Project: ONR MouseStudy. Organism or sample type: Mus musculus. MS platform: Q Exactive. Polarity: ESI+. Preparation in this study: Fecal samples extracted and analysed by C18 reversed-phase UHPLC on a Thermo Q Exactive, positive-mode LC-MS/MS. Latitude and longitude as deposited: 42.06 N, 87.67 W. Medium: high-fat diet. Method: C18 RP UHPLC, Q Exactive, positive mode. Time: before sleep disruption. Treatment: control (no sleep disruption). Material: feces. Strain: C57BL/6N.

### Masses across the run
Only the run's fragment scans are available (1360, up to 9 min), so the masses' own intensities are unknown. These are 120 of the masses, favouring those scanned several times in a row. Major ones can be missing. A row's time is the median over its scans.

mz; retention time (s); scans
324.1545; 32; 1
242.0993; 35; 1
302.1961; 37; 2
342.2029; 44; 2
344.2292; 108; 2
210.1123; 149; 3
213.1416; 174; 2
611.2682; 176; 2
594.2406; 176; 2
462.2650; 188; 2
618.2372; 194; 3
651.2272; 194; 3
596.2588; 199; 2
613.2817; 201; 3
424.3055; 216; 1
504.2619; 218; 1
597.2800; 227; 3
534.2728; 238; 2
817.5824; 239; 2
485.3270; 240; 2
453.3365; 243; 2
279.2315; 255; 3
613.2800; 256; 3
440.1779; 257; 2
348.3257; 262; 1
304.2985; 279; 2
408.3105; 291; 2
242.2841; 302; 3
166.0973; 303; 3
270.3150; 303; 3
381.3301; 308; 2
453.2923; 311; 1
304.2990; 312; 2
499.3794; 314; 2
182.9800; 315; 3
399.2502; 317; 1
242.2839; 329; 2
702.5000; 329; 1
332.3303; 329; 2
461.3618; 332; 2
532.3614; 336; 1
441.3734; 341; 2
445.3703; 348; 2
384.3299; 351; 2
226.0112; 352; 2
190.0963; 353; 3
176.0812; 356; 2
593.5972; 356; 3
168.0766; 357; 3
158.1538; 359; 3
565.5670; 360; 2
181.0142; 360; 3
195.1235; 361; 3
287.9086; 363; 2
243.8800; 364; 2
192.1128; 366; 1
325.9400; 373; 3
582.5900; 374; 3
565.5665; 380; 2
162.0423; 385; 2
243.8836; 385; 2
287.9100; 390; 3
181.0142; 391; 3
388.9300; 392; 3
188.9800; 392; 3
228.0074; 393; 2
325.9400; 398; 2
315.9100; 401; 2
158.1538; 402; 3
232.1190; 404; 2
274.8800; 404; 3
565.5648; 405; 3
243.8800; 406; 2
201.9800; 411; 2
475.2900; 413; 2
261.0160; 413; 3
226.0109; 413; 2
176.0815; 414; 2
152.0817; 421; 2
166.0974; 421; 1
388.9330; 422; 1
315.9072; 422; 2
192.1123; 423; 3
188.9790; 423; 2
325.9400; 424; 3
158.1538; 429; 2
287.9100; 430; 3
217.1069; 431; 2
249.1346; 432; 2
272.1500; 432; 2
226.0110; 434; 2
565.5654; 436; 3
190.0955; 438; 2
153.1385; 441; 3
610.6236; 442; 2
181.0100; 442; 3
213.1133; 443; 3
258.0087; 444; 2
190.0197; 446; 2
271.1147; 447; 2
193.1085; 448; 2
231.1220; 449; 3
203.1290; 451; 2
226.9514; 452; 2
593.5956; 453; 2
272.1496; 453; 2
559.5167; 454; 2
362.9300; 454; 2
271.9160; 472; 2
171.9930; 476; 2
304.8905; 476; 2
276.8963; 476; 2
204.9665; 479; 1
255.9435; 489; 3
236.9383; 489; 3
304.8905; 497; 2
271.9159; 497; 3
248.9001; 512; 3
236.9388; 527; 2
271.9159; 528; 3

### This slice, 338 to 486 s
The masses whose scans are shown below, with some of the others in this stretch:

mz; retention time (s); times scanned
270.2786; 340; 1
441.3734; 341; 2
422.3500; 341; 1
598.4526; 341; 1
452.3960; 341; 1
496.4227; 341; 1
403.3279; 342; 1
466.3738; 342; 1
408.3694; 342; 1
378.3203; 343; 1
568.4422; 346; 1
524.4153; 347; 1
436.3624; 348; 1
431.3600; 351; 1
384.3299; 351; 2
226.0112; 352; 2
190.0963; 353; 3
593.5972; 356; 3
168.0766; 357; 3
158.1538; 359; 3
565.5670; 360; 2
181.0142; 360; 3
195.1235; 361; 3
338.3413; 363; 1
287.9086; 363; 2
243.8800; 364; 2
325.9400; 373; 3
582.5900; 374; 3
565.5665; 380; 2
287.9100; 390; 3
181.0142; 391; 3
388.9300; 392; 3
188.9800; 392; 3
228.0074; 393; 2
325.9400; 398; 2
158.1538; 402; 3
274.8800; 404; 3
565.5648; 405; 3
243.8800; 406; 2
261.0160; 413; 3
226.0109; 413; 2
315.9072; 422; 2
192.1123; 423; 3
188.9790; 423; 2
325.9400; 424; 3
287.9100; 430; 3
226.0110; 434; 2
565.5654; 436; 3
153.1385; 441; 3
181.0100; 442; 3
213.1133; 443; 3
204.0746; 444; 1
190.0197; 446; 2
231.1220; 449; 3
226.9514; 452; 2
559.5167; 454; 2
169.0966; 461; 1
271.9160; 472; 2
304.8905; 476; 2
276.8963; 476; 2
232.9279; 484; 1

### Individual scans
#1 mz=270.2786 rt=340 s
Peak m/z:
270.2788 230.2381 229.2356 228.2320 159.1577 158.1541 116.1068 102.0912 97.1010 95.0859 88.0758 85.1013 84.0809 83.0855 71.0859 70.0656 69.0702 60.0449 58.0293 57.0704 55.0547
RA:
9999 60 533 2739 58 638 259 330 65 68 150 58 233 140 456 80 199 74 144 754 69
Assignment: C17H36NO+; most likely C17H35NO as [M+H]+. No structure assigned. (p = 0.98).
Fragment ions:
- m/z 57.0704 C4H9+
- m/z 58.0293 C2H4NO+
- m/z 69.0702 C5H9+
- m/z 71.0859 C5H11+
- m/z 83.0855 C6H11+
- m/z 84.0809 C5H10N+
- m/z 88.0758 C4H10NO+
- m/z 102.0912 C5H12NO+
- m/z 116.1068 C6H14NO+
- m/z 158.1541 C9H20NO+
- m/z 228.2320 C14H30NO+ (C3H6 lost)
- m/z 270.2788 C17H36NO+ (precursor)

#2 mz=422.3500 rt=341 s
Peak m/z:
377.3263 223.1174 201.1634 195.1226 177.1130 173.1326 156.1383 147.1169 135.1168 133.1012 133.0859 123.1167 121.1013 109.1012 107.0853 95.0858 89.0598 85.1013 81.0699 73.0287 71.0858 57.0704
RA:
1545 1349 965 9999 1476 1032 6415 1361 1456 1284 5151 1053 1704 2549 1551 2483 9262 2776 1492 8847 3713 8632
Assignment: Composition C22H48NO6+; not identified further. (p = 0.96). Likely class: Carboxylic acids and derivatives.
Fragment ions:
- m/z 57.0704 C4H9+
- m/z 71.0858 C5H11+
- m/z 73.0287 C3H5O2+
- m/z 81.0699 C6H9+
- m/z 85.1013 C6H13+
- m/z 95.0858 C7H11+
- m/z 107.0853 C8H11+
- m/z 109.1012 C8H13+
- m/z 121.1013 C9H13+
- m/z 123.1167 C9H15+
- m/z 133.1012 C10H13+
- m/z 135.1168 C10H15+
- m/z 147.1169 C11H15+
- m/z 156.1383 C9H18NO+
- m/z 173.1326 C13H17+
- m/z 195.1226 C8H19O5+
- m/z 201.1634 C15H21+
- m/z 223.1174 C9H19O6+
- m/z 377.3263 C21H45O5+ (CH3NO lost)

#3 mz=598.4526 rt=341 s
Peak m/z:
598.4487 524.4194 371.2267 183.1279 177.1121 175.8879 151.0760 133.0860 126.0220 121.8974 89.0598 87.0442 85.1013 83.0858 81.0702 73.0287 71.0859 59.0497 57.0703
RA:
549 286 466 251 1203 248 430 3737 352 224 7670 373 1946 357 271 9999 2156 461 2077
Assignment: Best ion formula, uncertain: C30H64NO10+. (p = 0.60).
Fragment ions:
- m/z 57.0703 C4H9+
- m/z 59.0497 C3H7O+
- m/z 71.0859 C5H11+
- m/z 73.0287 C3H5O2+
- m/z 85.1013 C6H13+
- m/z 89.0598 C4H9O2+
- m/z 133.0860 C6H13O3+
- m/z 151.0760 C9H11O2+
- m/z 177.1121 C8H17O4+
- m/z 371.2267 C16H35O9+
- m/z 598.4487 C30H64NO10+ (precursor)
Chance of each structure for C30H60O10 [M+NH4]+:
- CCCCCCCCCCCCCC(=O)OCCOCCOCCOCCOCCOCCOCCOCCO: 0.16
- CCCCCCCCCCCCOCCOCCOCCOCCOCCOCCOCCOCCOC(C)=O: 0.03
- not listed: 0.81

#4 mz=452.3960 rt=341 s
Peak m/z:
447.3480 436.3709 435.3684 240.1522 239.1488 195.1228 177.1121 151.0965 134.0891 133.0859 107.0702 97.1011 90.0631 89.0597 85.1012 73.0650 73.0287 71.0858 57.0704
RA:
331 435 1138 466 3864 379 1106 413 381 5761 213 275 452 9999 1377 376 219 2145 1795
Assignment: [M+NH4]+ of C24H50O6; a weak lead is CCCCCCCCCCCCCCOCCOCCOCCOCCOCCO or something close to it. (p = 0.55). Likely class: Organooxygen compounds.
Fragment ions:
- m/z 57.0704 C4H9+
- m/z 71.0858 C5H11+
- m/z 85.1012 C6H13+
- m/z 151.0965 C6H15O4+
- m/z 239.1488 C10H23O6+
- m/z 435.3684 C24H51O6+ (NH3 lost)

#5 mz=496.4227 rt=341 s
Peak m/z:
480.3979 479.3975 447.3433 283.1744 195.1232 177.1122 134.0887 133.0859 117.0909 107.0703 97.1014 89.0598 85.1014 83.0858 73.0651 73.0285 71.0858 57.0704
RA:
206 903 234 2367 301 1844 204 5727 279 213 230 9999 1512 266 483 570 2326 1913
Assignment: [M+NH4]+ of C26H54O7; a weak lead is 3,6,9,12,15,18-Hexaoxadotriacontan-1-ol, CCCCCCCCCCCCCCOCCOCCOCCOCCOCCOCCO or something close to it. (p = 0.58). Likely class: Organooxygen compounds.
Fragment ions:
- m/z 57.0704 C4H9+
- m/z 71.0858 C5H11+
- m/z 73.0285 C3H5O2+
- m/z 73.0651 C4H9O+
- m/z 85.1014 C6H13+
- m/z 283.1744 C12H27O7+
- m/z 479.3975 C26H55O7+ (NH3 lost)

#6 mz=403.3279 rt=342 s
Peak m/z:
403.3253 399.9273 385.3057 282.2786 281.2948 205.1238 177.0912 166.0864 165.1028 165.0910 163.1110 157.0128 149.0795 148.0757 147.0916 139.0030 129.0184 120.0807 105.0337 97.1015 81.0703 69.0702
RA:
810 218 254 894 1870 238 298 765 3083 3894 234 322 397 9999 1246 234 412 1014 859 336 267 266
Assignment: Best ion formula, uncertain: C25H43N2O2+. This scan alone may not settle the call. (p = 0.64).
Fragment ions:
- m/z 105.0337 C7H5O+
- m/z 120.0807 C8H10N+
- m/z 147.0916 C9H11N2+
- m/z 148.0757 C9H10NO+
- m/z 165.0910 C10H13O2+
- m/z 165.1028 C9H13N2O+
- m/z 166.0864 C9H12NO2+
- m/z 281.2948 C18H37N2+
- m/z 282.2786 C18H36NO+

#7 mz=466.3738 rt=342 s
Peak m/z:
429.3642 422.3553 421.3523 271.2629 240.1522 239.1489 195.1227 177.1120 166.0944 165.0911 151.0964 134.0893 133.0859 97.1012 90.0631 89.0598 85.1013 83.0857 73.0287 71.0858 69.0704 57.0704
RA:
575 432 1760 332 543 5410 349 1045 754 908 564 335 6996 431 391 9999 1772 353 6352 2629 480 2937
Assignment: C24H52NO7+; most likely C24H48O7 as [M+NH4]+. No structure assigned. (p = 0.81). Likely class: Carboxylic acids and derivatives. This scan alone may not settle the call.
Fragment ions:
- m/z 57.0704 C4H9+
- m/z 69.0704 C5H9+
- m/z 71.0858 C5H11+
- m/z 73.0287 C3H5O2+
- m/z 85.1013 C6H13+
- m/z 97.1012 C7H13+
- m/z 151.0964 C6H15O4+
- m/z 165.0911 C10H13O2+
- m/z 239.1489 C10H23O6+
- m/z 421.3523 C23H49O6+ (CH3NO lost)
Chance of each structure for C24H48O7 [M+NH4]+:
- CCCCCCCCCCCCCC(=O)OCCOCCOCCOCCOCCO: 0.06
- CCCCCCCCCCCCCOCCOCCOCCOCCOCCOC=O (in silico): 0.05
- CCCCCCCCCCCCOCCOCCOCCOCCOCCOC(C)=O: 0.03
- not listed: 0.86

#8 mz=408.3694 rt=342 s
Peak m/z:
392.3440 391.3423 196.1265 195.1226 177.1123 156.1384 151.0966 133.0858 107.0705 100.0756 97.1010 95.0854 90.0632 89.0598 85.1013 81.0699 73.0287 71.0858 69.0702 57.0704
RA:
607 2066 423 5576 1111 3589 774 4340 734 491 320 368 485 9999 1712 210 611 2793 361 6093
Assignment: Composition C22H50NO5+; not identified further. (p = 0.99). Likely class: Organooxygen compounds.
Fragment ions:
- m/z 57.0704 C4H9+
- m/z 71.0858 C5H11+
- m/z 73.0287 C3H5O2+
- m/z 85.1013 C6H13+
- m/z 107.0705 C4H11O3+
- m/z 151.0966 C6H15O4+
- m/z 156.1384 C9H18NO+
- m/z 195.1226 C8H19O5+
- m/z 391.3423 C22H47O5+ (NH3 lost)

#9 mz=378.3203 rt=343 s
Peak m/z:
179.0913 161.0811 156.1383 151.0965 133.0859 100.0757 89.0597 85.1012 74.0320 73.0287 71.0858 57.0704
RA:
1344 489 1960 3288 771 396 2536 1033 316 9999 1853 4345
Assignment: C20H44NO5+; most likely C20H40O5 as [M+NH4]+. No structure assigned. (p = 0.97).
Fragment ions:
- m/z 57.0704 C4H9+
- m/z 71.0858 C5H11+
- m/z 73.0287 C3H5O2+
- m/z 85.1012 C6H13+
- m/z 151.0965 C6H15O4+
- m/z 156.1383 C9H18NO+
- m/z 161.0811 C7H13O4+
- m/z 179.0913 C7H15O5+
Chance of each structure for C20H40O5 [M+NH4]+:
- CCCCCCCCCCCCCOCCOCCOCCOC=O (in silico): 0.17
- not listed: 0.83

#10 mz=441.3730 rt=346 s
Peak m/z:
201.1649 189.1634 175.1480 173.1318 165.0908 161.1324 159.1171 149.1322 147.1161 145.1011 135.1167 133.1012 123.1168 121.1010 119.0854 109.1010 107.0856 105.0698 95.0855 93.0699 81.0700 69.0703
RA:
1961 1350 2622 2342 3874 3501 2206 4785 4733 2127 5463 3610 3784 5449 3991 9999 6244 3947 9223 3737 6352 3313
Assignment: C30H49O2+; most likely C30H48O2 as [M+H]+. No structure assigned. (p = 0.83). Likely class: Prenol lipids.
Fragment ions:
- m/z 69.0703 C5H9+
- m/z 81.0700 C6H9+
- m/z 93.0699 C7H9+
- m/z 95.0855 C7H11+
- m/z 105.0698 C8H9+
- m/z 107.0856 C8H11+
- m/z 109.1010 C8H13+
- m/z 119.0854 C9H11+
- m/z 121.1010 C9H13+
- m/z 123.1168 C9H15+
- m/z 133.1012 C10H13+
- m/z 135.1167 C10H15+
- m/z 145.1011 C11H13+
- m/z 147.1161 C11H15+
- m/z 149.1322 C11H17+
- m/z 159.1171 C12H15+
- m/z 161.1324 C12H17+
- m/z 165.0908 C10H13O2+
- m/z 173.1318 C13H17+
- m/z 175.1480 C13H19+
- m/z 189.1634 C14H21+
- m/z 201.1649 C15H21+
Chance of each structure for C30H48O2 [M+H]+:
- allobetulone, CC1(C)CCC23CCC4(C)C(CCC5C6(C)CCC(=O)C(C)(C)C6CCC54C)C2C1OC3: 0.08
- Canophyllal, CC1C(=O)CCC2C1(C)CCC1C2(C)CCC2(C)C3CC(C)(C)CCC3(C=O)CCC12C: 0.06
- not listed: 0.86

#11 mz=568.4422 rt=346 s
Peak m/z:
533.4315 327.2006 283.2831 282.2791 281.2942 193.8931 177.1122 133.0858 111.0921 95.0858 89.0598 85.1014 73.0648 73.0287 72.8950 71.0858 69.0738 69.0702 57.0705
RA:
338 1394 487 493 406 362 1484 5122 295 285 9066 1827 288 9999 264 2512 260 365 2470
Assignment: C29H62NO9+; most likely C29H58O9 as [M+NH4]+. No structure assigned. (p = 0.98). Likely class: Carboxylic acids and derivatives.
Fragment ions:
- m/z 57.0705 C4H9+
- m/z 71.0858 C5H11+
- m/z 73.0287 C3H5O2+
- m/z 85.1014 C6H13+
- m/z 89.0598 C4H9O2+
- m/z 133.0858 C6H13O3+
- m/z 177.1122 C8H17O4+
- m/z 282.2791 C18H36NO+
- m/z 327.2006 C14H31O8+

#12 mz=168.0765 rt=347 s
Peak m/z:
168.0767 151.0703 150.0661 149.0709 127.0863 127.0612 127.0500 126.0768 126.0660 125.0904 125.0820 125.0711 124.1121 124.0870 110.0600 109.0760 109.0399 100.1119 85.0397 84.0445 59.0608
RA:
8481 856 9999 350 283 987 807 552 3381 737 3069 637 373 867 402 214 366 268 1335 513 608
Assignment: C7H10N3O2+; most likely C7H9N3O2 as [M+H]+. No structure assigned. (p = 0.94).
Fragment ions:
- m/z 59.0608 C2H7N2+
- m/z 84.0445 C4H6NO+ (C3H4N2O lost)
- m/z 85.0397 C3H5N2O+ (C4H5NO lost)
- m/z 110.0600 C6H8NO+ (CH2N2O lost)
- m/z 124.0870 C6H10N3+ (CO2 lost)
- m/z 125.0711 C6H9N2O+ (HNCO lost)
- m/z 126.0660 C5H8N3O+ (C2H2O lost)
- m/z 127.0500 C5H7N2O2+ (C2H3N lost)
- m/z 150.0661 C7H8N3O+ (H2O lost)
- m/z 168.0767 C7H10N3O2+ (precursor)
Chance of each structure for C7H9N3O2 [M+H]+:
- N-(6-methoxypyrimidin-4-yl)acetamide, COc1cc(NC(C)=O)ncn1: 0.06
- CC(=O)c1c(N)nc(C)[nH]c1=O (in silico): 0.04
- N-(2-methyl-6-oxo-1H-pyrimidin-4-yl)acetamide, CC(=O)Nc1cc(=O)[nH]c(C)n1 (in silico): 0.03
- not listed: 0.87

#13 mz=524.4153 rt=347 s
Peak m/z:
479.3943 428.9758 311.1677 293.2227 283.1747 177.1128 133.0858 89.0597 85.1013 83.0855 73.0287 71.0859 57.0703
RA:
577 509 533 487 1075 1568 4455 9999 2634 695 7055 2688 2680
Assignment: C27H58NO8+; most likely C27H54O8 as [M+NH4]+. No structure assigned. (p = 0.96). Likely class: Carboxylic acids and derivatives.
Fragment ions:
- m/z 57.0703 C4H9+
- m/z 71.0859 C5H11+
- m/z 73.0287 C3H5O2+
- m/z 83.0855 C6H11+
- m/z 85.1013 C6H13+
- m/z 283.1747 C12H27O7+
- m/z 311.1677 C13H27O8+
- m/z 479.3943 C26H55O7+ (CH3NO lost)
Chance of each structure for C27H54O8 [M+NH4]+:
- CCCCCCCCCCCCCCOCCOCCOCCOCCOCCOCCOC=O (in silico): 0.14
- not listed: 0.86

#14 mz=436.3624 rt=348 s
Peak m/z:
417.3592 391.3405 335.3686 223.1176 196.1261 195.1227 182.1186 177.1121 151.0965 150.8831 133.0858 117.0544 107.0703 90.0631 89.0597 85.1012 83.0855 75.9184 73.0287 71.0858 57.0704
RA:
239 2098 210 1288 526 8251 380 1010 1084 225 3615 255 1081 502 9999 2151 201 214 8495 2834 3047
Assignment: C23H50NO6+; most likely C23H46O6 as [M+NH4]+. No structure assigned. (p = 0.90). Likely class: Carboxylic acids and derivatives.
Fragment ions:
- m/z 57.0704 C4H9+
- m/z 71.0858 C5H11+
- m/z 73.0287 C3H5O2+
- m/z 85.1012 C6H13+
- m/z 107.0703 C4H11O3+
- m/z 151.0965 C6H15O4+
- m/z 195.1227 C8H19O5+
- m/z 223.1176 C9H19O6+
- m/z 391.3405 C22H47O5+ (CH3NO lost)
Chance of each structure for C23H46O6 [M+NH4]+:
- CCCCCCCCCCCCCCOCCOCCOCCOCCOC=O (in silico): 0.21
- not listed: 0.79

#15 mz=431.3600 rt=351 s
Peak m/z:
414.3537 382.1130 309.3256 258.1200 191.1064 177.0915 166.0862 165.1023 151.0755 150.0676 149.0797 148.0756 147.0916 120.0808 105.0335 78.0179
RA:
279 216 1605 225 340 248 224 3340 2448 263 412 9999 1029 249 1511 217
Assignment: C27H47N2O2+; most likely C27H46N2O2 as [M+H]+. No structure assigned. (p = 0.97). Likely class: Benzene and substituted derivatives.
Fragment ions:
- m/z 105.0335 C7H5O+
- m/z 147.0916 C9H11N2+
- m/z 148.0756 C9H10NO+
- m/z 151.0755 C9H11O2+
- m/z 165.1023 C9H13N2O+
- m/z 309.3256 C20H41N2+

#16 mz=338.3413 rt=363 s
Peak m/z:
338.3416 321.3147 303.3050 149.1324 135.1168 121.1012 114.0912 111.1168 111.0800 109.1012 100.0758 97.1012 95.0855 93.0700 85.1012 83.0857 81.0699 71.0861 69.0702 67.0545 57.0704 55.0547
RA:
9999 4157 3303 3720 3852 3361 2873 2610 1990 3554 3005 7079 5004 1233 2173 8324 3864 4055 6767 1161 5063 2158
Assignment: C22H44NO+; most likely C22H43NO as [M+H]+. No structure assigned. (p = 0.93). Likely class: Fatty Acyls.
Fragment ions:
- m/z 55.0547 C4H7+
- m/z 57.0704 C4H9+
- m/z 67.0545 C5H7+
- m/z 69.0702 C5H9+
- m/z 71.0861 C5H11+
- m/z 81.0699 C6H9+
- m/z 83.0857 C6H11+
- m/z 85.1012 C6H13+
- m/z 93.0700 C7H9+
- m/z 95.0855 C7H11+
- m/z 97.1012 C7H13+
- m/z 100.0758 C5H10NO+
- m/z 109.1012 C8H13+
- m/z 111.0800 C7H11O+
- m/z 111.1168 C8H15+
- m/z 114.0912 C6H12NO+
- m/z 121.1012 C9H13+
- m/z 135.1168 C10H15+
- m/z 149.1324 C11H17+
- m/z 303.3050 C22H39+ (H2O + NH3 lost)
- m/z 321.3147 C22H41O+ (NH3 lost)
- m/z 338.3416 C22H44NO+ (precursor)

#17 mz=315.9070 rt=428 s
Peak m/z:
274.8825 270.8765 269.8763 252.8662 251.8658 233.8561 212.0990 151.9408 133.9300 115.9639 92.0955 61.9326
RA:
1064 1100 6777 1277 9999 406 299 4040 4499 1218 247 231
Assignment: Likely inorganic or metal-containing ion. (p = 0.80)

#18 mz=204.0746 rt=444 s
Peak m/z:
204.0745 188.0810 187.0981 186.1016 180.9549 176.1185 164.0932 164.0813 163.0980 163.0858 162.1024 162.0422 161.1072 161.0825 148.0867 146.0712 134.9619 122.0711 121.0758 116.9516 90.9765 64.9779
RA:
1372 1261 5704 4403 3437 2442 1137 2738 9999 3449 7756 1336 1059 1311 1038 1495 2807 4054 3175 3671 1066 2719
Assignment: Fragments with one fitting formula: 121.0758 C7H9N2+.

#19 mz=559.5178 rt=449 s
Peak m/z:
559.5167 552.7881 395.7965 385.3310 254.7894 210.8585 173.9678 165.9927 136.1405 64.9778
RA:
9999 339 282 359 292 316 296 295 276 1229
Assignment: Best ion formula, uncertain: C34H68N2NaO2+. This ion alone may not settle the call.

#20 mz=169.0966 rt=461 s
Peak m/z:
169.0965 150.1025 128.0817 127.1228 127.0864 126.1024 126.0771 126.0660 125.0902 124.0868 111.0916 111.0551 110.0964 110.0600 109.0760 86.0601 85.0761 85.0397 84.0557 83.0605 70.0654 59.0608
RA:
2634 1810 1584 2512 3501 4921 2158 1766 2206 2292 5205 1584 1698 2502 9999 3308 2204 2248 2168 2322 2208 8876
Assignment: Best ion formula, uncertain: C8H13N2O2+. (p = 0.64).
Fragment ions:
- m/z 59.0608 C2H7N2+
- m/z 70.0654 C4H8N+ (C4H5NO2 lost)
- m/z 83.0605 C4H7N2+ (C4H6O2 lost)
- m/z 85.0397 C3H5N2O+ (C5H8O lost)
- m/z 85.0761 C4H9N2+ (C4H4O2 lost)
- m/z 86.0601 C4H8NO+ (C4H5NO lost)
- m/z 109.0760 C6H9N2+ (C2H4O2 lost)
- m/z 110.0600 C6H8NO+ (C2H5NO lost)
- m/z 110.0964 C7H12N+ (CHNO2 lost)
- m/z 111.0551 C5H7N2O+ (C3H6O lost)
- m/z 111.0916 C6H11N2+ (C2H2O2 lost)
- m/z 127.0864 C6H11N2O+ (C2H2O lost)
- m/z 169.0965 C8H13N2O2+ (precursor)

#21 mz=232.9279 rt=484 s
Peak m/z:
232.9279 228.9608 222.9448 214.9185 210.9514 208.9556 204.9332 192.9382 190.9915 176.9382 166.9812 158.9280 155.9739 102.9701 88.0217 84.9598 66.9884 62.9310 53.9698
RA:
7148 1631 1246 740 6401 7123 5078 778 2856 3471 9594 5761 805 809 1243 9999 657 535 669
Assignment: Likely inorganic or metal-containing ion. (p = 0.80)

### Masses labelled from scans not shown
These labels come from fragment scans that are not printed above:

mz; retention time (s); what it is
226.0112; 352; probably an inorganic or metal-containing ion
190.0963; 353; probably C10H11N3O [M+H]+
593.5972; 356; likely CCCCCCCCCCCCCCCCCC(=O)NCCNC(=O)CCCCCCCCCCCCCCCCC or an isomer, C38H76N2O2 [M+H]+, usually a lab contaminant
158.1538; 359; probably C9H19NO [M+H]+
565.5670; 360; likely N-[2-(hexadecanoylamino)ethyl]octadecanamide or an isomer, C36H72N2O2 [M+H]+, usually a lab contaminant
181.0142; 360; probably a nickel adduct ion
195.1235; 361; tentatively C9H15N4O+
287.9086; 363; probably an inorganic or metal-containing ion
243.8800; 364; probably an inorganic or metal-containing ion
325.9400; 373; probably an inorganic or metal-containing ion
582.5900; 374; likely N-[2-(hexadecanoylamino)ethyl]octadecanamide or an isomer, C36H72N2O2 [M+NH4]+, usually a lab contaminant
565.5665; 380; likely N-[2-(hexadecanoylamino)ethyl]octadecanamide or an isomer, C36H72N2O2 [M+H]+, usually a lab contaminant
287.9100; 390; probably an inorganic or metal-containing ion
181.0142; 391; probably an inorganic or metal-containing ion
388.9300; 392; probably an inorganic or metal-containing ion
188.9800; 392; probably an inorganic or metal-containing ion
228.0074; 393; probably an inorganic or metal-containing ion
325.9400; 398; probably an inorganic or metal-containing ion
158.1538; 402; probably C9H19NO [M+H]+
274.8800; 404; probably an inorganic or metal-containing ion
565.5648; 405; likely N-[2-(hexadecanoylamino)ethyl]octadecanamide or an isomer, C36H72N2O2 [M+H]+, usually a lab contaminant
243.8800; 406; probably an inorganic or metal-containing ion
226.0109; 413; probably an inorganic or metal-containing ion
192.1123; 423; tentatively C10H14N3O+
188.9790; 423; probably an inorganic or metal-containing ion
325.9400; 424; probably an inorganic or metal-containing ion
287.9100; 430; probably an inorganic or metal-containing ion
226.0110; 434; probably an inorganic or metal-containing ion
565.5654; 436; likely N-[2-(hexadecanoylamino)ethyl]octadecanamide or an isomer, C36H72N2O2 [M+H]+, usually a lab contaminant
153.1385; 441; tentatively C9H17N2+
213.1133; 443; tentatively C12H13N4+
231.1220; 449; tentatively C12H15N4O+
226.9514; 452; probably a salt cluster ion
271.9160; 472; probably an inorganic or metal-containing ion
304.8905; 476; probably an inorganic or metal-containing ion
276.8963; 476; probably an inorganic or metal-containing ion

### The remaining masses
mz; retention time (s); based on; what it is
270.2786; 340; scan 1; probably C17H35NO [M+H]+
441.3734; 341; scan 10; probably C30H48O2 [M+H]+
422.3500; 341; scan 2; C22H48NO6+, in a PEG-type series, so probably a contaminant
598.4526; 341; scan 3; tentatively C30H64NO10+, in a PEG-type series, so probably a contaminant
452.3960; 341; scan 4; tentatively CCCCCCCCCCCCCCOCCOCCOCCOCCOCCO or an isomer, C24H50O6 [M+NH4]+, usually a lab contaminant
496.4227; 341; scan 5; tentatively 3,6,9,12,15,18-Hexaoxadotriacontan-1-ol or an isomer, C26H54O7 [M+NH4]+, usually a lab contaminant
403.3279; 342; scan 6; tentatively C25H43N2O2+
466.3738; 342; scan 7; probably C24H48O7 [M+NH4]+, in a PEG-type series, so probably a contaminant
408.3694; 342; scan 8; C22H50NO5+
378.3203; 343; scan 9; probably C20H40O5 [M+NH4]+
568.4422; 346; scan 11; probably C29H58O9 [M+NH4]+
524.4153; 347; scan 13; probably C27H54O8 [M+NH4]+
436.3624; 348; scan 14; probably C23H46O6 [M+NH4]+
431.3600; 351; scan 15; probably C27H46N2O2 [M+H]+
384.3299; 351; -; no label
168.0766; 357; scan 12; probably C7H9N3O2 [M+H]+
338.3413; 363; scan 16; probably C22H43NO [M+H]+
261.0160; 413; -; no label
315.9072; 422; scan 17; probably an inorganic or metal-containing ion
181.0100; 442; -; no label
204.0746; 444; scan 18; no label
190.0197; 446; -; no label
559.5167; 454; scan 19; tentatively C34H68N2NaO2+
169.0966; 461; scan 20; tentatively C8H13N2O2+
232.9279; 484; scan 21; probably an inorganic or metal-containing ion